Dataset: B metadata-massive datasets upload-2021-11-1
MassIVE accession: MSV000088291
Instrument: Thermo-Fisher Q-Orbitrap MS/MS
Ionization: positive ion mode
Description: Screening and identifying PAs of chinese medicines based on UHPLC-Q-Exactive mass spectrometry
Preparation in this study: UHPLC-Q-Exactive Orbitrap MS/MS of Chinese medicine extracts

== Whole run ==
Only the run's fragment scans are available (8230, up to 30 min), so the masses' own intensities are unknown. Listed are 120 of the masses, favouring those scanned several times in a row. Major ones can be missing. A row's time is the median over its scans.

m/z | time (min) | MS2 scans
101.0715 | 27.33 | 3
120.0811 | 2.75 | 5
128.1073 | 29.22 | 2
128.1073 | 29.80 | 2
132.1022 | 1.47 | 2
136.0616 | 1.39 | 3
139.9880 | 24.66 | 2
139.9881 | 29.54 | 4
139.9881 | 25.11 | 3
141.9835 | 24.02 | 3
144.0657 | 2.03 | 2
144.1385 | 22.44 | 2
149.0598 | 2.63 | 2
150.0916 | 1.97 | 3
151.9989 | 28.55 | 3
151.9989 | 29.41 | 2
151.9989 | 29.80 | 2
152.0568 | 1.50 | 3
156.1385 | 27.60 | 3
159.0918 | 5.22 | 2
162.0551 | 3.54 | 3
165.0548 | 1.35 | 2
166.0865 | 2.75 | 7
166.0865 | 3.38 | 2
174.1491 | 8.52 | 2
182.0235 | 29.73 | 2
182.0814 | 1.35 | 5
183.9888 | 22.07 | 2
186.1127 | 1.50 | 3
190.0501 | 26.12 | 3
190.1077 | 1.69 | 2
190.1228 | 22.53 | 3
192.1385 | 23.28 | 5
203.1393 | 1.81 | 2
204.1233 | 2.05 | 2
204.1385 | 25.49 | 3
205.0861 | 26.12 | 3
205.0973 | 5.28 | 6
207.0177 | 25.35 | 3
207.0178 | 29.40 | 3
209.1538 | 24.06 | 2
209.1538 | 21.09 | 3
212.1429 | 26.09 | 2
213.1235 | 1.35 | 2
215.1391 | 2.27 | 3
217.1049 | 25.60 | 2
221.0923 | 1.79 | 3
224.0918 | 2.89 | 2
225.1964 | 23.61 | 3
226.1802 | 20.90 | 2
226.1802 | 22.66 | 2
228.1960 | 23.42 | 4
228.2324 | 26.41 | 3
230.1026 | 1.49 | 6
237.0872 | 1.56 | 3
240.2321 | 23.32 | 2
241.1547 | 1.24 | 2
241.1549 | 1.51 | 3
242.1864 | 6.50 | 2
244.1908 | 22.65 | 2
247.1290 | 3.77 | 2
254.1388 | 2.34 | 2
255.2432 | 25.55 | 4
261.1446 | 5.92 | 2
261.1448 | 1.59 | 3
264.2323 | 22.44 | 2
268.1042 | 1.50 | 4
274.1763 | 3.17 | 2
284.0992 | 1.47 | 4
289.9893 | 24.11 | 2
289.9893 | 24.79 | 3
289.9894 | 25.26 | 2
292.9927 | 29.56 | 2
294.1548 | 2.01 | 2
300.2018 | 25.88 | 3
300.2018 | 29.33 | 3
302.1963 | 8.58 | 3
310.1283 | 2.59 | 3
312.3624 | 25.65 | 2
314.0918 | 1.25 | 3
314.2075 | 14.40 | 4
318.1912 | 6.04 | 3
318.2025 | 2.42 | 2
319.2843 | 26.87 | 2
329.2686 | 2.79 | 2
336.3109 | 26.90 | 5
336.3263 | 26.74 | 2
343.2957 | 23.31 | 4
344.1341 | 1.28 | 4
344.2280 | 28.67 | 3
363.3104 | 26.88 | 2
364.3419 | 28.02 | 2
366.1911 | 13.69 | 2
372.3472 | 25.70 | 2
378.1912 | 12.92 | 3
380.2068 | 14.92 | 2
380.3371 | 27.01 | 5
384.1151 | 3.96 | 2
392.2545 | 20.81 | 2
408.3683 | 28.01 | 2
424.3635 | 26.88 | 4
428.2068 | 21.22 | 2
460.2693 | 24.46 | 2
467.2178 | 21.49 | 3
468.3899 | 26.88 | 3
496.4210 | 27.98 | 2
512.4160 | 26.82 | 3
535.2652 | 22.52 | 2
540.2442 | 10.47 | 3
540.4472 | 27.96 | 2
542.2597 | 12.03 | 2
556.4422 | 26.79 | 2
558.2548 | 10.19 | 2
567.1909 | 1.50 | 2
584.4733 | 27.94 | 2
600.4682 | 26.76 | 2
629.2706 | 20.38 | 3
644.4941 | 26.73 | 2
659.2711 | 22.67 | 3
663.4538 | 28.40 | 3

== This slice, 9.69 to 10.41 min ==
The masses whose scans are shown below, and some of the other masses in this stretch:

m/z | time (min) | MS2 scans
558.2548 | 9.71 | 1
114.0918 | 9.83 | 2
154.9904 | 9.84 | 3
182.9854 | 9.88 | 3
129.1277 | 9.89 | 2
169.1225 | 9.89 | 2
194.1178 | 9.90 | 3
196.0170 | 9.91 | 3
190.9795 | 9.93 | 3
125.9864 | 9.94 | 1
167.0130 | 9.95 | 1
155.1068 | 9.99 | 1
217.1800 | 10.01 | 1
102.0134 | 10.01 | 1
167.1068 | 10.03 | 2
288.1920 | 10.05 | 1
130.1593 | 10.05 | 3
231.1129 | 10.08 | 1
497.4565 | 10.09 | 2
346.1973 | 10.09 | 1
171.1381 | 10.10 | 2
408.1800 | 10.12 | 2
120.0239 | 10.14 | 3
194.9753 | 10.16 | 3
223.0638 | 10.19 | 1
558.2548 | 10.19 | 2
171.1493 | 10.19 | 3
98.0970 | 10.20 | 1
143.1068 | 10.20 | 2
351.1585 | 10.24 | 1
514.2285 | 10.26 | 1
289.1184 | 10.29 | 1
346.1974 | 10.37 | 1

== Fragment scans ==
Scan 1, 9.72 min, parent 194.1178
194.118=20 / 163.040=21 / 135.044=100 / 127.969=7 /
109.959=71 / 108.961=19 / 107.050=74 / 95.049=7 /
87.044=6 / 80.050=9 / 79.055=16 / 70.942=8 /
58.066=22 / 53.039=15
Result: Likely formula C11H15NO2 ([M+H]+, ion C11H16NO2+). Estimated probability 0.92.
Fragment ions:
- 194.118 C11H16NO2+ (precursor)
- 135.044 C8H7O2+
- 107.050 C7H7O+
- 95.049 C6H7O+
- 87.044 C4H7O2+
- 80.050 C5H6N+
- 79.055 C6H7+
- 58.066 C3H8N+
- 53.039 C4H5+

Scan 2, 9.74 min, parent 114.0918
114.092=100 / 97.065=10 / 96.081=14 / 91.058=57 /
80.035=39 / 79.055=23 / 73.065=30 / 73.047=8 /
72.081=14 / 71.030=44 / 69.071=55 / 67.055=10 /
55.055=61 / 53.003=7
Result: Ion formula C6H12NO+; adduct and structure open. Estimated probability 0.99.
Fragment ions:
- 114.092 C6H12NO+ (precursor)
- 97.065 C6H9O+
- 96.081 C6H10N+
- 79.055 C6H7+
- 73.065 C4H9O+
- 72.081 C4H10N+
- 69.071 C5H9+
- 67.055 C5H7+
- 55.055 C4H7+
- 53.003 C3HO+

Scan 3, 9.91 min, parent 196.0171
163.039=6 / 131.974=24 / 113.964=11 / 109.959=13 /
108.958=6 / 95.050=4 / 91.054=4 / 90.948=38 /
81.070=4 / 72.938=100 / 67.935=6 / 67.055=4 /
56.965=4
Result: Reads as inorganic or metal-containing ion. Estimated probability 0.80.

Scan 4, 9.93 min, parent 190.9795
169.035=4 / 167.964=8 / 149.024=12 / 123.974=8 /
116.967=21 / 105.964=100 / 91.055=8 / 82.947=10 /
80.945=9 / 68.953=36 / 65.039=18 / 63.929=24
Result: Likely calcium adduct ion: CaC3H7N2O3S+. Estimated probability 0.53.

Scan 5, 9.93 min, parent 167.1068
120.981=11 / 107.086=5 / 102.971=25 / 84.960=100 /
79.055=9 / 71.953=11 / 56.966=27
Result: Best ion formula, uncertain: C10H15O2+. Another ion of the same compound would help confirm this. Some main peaks are unassigned, so the spectrum may be mixed.

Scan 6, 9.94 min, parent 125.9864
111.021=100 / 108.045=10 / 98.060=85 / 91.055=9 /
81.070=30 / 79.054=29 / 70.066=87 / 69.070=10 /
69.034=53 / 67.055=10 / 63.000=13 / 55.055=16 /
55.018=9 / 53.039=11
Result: Unassigned.

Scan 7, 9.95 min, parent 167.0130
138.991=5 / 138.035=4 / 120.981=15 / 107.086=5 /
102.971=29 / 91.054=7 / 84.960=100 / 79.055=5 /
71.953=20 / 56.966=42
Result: Likely calcium adduct ion: CaC5H7N2O2+. Estimated probability 0.75.

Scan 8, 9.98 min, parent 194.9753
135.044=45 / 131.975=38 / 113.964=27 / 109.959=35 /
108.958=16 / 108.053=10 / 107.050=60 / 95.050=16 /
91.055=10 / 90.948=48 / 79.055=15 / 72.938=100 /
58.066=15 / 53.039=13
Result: No confident match or formula.

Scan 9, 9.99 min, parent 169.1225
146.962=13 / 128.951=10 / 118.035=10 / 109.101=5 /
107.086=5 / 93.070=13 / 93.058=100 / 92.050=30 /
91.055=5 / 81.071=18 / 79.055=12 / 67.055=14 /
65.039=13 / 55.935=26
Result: Likely formula C10H16O2 ([M+H]+, ion C10H17O2+). Some main peaks are unassigned, so the spectrum may be mixed.

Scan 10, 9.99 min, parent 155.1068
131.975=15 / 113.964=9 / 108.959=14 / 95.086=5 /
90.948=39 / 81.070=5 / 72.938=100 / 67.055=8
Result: Likely formula C9H14O2 ([M+H]+, ion C9H15O2+). Some main peaks are unassigned, so the spectrum may be mixed.

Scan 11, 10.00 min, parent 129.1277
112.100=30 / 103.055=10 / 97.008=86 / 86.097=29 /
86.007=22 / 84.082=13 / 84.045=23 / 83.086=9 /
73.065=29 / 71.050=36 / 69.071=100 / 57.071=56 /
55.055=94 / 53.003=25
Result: Mass differences fit C4H8 to 73.065. Fragments with one fitting formula: 86.097 C5H12N+, 83.086 C6H11+, 73.065 C4H9O+. Commonly read as 86.097 (leucine or isoleucine immonium), though other structures fit.

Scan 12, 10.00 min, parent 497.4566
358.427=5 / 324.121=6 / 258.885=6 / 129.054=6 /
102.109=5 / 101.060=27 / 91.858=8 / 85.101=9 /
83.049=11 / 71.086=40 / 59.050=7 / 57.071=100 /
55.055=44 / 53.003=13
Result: Best ion formula, uncertain: C31H61O4+. Estimated probability 0.81. Class: Fatty Acyls.
Fragment ions:
- 129.054 C6H9O3+
- 101.060 C5H9O2+
- 85.101 C6H13+
- 83.049 C5H7O+
- 71.086 C5H11+
- 59.050 C3H7O+
- 57.071 C4H9+
- 55.055 C4H7+
- 53.003 C3HO+

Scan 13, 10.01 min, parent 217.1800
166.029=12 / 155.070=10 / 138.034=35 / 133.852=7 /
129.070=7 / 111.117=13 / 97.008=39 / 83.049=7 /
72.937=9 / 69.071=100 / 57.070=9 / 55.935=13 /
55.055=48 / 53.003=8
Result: Likely formula C12H24O3 ([M+H]+, ion C12H25O3+). Estimated probability 0.94.
Fragment ions:
- 111.117 C8H15+
- 83.049 C5H7O+
- 69.071 C5H9+
- 57.070 C4H9+
- 55.055 C4H7+
- 53.003 C3HO+
Candidates for C12H24O3 [M+H]+, with the chance of each:
- CC(C)C(=O)OCC(C)(C)C(O)C(C)C, p=0.07
- (1-hydroxy-2,2,4-trimethylpentan-3-yl) 2-methylpropanoate, CC(C)C(=O)OC(C(C)C)C(C)(C)CO, p=0.04
- other, p=0.89

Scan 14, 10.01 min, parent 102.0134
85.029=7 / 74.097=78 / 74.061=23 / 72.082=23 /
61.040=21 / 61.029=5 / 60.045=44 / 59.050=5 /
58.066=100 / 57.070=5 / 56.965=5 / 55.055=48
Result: Unassigned.

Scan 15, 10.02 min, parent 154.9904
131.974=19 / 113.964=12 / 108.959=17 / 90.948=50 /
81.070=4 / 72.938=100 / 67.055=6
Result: Reads as inorganic or metal-containing ion. Estimated probability 0.80.

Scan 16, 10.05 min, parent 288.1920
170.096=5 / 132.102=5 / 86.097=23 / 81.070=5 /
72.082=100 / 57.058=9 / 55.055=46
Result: Best ion formula, uncertain: C13H26N3O4+. This spectrum alone may not be enough to confirm it. Estimated probability 0.82.
Fragment ions:
- 132.102 C6H14NO2+
- 86.097 C5H12N+
- 81.070 C6H9+
- 72.082 C4H10N+
- 55.055 C4H7+

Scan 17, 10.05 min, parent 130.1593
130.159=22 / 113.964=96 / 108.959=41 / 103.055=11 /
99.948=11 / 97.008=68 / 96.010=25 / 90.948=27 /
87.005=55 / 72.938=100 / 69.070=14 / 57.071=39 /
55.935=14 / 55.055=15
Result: Best ion formula, uncertain: C8H20N+. This spectrum alone may not be enough to confirm it. Some main peaks are unassigned, so the spectrum may be mixed.

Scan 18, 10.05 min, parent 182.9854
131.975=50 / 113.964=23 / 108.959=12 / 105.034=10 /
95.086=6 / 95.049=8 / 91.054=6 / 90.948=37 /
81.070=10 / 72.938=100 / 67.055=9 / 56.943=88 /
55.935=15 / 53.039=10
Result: Reads as inorganic or metal-containing ion. Estimated probability 0.80.

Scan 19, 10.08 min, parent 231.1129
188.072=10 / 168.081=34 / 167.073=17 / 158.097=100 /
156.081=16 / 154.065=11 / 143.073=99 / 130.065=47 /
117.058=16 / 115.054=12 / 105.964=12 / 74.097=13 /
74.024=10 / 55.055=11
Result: C13H14N2O2, [M+H]+: Tetrahydroharman-3-carboxylic acid or an isomer (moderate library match). CC1NC(C(=O)O)Cc2c1[nH]c1ccccc21. (Alkaloids and derivatives / Harmala alkaloids).
Fragment ions:
- 168.081 C12H10N+
- 167.073 C12H9N+•
- 158.097 C11H12N+
- 156.081 C11H10N+
- 154.065 C11H8N+
- 143.073 C10H9N+•
- 130.065 C9H8N+
- 117.058 C8H7N+•
- 115.054 C9H7+
- 74.024 C2H4NO2+

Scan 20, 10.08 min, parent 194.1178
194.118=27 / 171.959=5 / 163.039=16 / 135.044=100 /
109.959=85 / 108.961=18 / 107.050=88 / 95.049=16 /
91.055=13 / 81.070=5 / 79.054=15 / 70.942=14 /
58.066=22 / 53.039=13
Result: Likely formula C11H15NO2 ([M+H]+, ion C11H16NO2+). Estimated probability 0.94.
Fragment ions:
- 194.118 C11H16NO2+ (precursor)
- 135.044 C8H7O2+
- 107.050 C7H7O+
- 95.049 C6H7O+
- 91.055 C7H7+
- 81.070 C6H9+
- 79.054 C6H7+
- 58.066 C3H8N+
- 53.039 C4H5+

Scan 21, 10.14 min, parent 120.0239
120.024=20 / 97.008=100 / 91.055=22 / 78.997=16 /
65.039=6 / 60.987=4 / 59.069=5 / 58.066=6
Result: Not annotated.

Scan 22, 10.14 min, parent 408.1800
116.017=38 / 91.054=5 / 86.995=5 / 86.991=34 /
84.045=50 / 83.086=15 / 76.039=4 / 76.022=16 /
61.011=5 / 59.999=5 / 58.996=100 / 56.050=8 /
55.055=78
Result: Likely formula C16H29N3O7S ([M+H]+, ion C16H30N3O7S+). Estimated probability 0.83. Class: Carboxylic acids and derivatives.
Fragment ions:
- 116.017 C4H6NOS+
- 91.054 C7H7+
- 86.991 C3H3OS+
- 84.045 C4H6NO+
- 83.086 C6H11+
- 76.039 C2H6NO2+
- 76.022 C2H6NS+
- 61.011 C2H5S+
- 58.996 C2H3S+
- 56.050 C3H6N+
- 55.055 C4H7+
Candidates for C16H29N3O7S [M+H]+, with the chance of each:
- CCCC(CCO)SCC(NC(=O)CCC(N)C(=O)O)C(=O)NCC(=O)O, p=0.15
- other, p=0.85

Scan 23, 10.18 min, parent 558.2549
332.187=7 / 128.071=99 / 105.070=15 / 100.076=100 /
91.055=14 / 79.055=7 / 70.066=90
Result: Likely formula C26H39NO12 ([M+H]+, ion C26H40NO12+). Estimated probability 0.95. Class: Prenol lipids.
Fragment ions:
- 332.187 C19H26NO4+
- 128.071 C6H10NO2+
- 105.070 C8H9+
- 100.076 C5H10NO+
- 91.055 C7H7+
- 79.055 C6H7+
- 70.066 C4H8N+

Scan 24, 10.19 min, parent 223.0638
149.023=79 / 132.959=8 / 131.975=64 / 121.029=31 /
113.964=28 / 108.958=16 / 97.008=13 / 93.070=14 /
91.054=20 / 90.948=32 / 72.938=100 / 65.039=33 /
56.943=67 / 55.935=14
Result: Likely iron adduct ion: FeC8H15N4+. Estimated probability 0.82.

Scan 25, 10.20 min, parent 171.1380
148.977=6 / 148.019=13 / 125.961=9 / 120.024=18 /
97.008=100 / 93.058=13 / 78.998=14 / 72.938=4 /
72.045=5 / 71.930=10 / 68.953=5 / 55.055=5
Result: Likely formula C10H18O2 ([M+H]+, ion C10H19O2+). Some main peaks are unassigned, so the spectrum may be mixed.

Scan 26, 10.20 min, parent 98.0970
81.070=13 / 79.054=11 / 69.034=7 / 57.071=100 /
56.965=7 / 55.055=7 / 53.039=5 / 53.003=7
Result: Ion formula C6H12N+; adduct and structure open. Estimated probability 0.91.
Fragment ions:
- 81.070 C6H9+
- 57.071 C4H9+
- 55.055 C4H7+
- 53.039 C4H5+

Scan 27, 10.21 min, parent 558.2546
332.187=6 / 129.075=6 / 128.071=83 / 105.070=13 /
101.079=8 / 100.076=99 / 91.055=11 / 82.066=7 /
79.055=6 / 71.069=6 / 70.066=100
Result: Likely formula C26H39NO12 ([M+H]+, ion C26H40NO12+). Estimated probability 0.95. Class: Prenol lipids.
Fragment ions:
- 332.187 C19H26NO4+
- 128.071 C6H10NO2+
- 105.070 C8H9+
- 100.076 C5H10NO+
- 91.055 C7H7+
- 82.066 C5H8N+
- 79.055 C6H7+
- 70.066 C4H8N+

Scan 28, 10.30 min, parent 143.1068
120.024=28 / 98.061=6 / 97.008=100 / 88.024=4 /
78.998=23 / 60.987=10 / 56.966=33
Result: Best ion formula, uncertain: C8H15O2+. This spectrum alone may not be enough to confirm it. Some main peaks are unassigned, so the spectrum may be mixed.

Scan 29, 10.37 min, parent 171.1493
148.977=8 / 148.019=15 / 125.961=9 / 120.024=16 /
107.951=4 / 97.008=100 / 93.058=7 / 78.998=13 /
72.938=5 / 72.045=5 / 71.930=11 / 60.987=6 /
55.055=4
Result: Best ion formula, uncertain: C9H19N2O+. This spectrum alone may not be enough to confirm it. Some main peaks are unassigned, so the spectrum may be mixed.

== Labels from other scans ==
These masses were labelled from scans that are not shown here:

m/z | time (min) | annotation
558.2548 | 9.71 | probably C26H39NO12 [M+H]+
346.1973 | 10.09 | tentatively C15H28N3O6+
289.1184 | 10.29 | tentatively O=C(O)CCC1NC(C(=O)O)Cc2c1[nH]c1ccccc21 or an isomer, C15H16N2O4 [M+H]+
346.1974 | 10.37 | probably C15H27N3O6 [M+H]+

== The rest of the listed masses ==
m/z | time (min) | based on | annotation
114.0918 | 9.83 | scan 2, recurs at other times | C6H12NO+ (perhaps background, or a peak's tail)
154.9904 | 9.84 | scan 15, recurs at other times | probably an inorganic or metal-containing ion (perhaps background, or a peak's tail)
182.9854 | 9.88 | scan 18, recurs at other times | probably an inorganic or metal-containing ion (perhaps background, or a peak's tail)
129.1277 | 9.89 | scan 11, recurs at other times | unassigned (perhaps background, or a peak's tail)
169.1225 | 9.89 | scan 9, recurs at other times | probably C10H16O2 [M+H]+ (the spectrum may be mixed) (perhaps background, or a peak's tail)
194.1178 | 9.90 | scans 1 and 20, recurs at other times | probably C11H15NO2 [M+H]+ (perhaps background, or a peak's tail)
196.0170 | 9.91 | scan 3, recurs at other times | probably an inorganic or metal-containing ion (perhaps background, or a peak's tail)
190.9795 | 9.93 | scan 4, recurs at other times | probably a calcium adduct ion (perhaps background, or a peak's tail)
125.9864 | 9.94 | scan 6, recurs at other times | unassigned (perhaps background, or a peak's tail)
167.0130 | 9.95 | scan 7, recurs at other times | probably a calcium adduct ion (perhaps background, or a peak's tail)
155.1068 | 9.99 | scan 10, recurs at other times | probably C9H14O2 [M+H]+ (the spectrum may be mixed) (perhaps background, or a peak's tail)
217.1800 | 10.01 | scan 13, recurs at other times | probably C12H24O3 [M+H]+ (perhaps background, or a peak's tail)
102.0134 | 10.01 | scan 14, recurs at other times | unassigned (perhaps background, or a peak's tail)
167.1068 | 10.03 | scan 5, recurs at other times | tentatively C10H15O2+ (the spectrum may be mixed) (perhaps background, or a peak's tail)
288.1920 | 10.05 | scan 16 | tentatively C13H26N3O4+
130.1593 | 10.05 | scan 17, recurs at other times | tentatively C8H20N+ (the spectrum may be mixed) (perhaps background, or a peak's tail)
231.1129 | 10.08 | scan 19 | tentatively Tetrahydroharman-3-carboxylic acid or an isomer, C13H14N2O2 [M+H]+
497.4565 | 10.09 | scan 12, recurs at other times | tentatively C31H61O4+ (perhaps background, or a peak's tail)
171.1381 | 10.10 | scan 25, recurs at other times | probably C10H18O2 [M+H]+ (the spectrum may be mixed) (perhaps background, or a peak's tail)
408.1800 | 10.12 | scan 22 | probably C16H29N3O7S [M+H]+
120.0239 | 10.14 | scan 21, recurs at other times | unassigned (perhaps background, or a peak's tail)
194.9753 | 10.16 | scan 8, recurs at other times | unassigned (perhaps background, or a peak's tail)
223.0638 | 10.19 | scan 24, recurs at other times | probably an iron adduct ion (perhaps background, or a peak's tail)
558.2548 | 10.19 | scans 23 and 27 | probably C26H39NO12 [M+H]+
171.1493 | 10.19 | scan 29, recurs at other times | tentatively C9H19N2O+ (the spectrum may be mixed) (perhaps background, or a peak's tail)
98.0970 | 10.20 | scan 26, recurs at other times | C6H12N+ (perhaps background, or a peak's tail)
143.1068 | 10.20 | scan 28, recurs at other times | tentatively C8H15O2+ (the spectrum may be mixed) (perhaps background, or a peak's tail)
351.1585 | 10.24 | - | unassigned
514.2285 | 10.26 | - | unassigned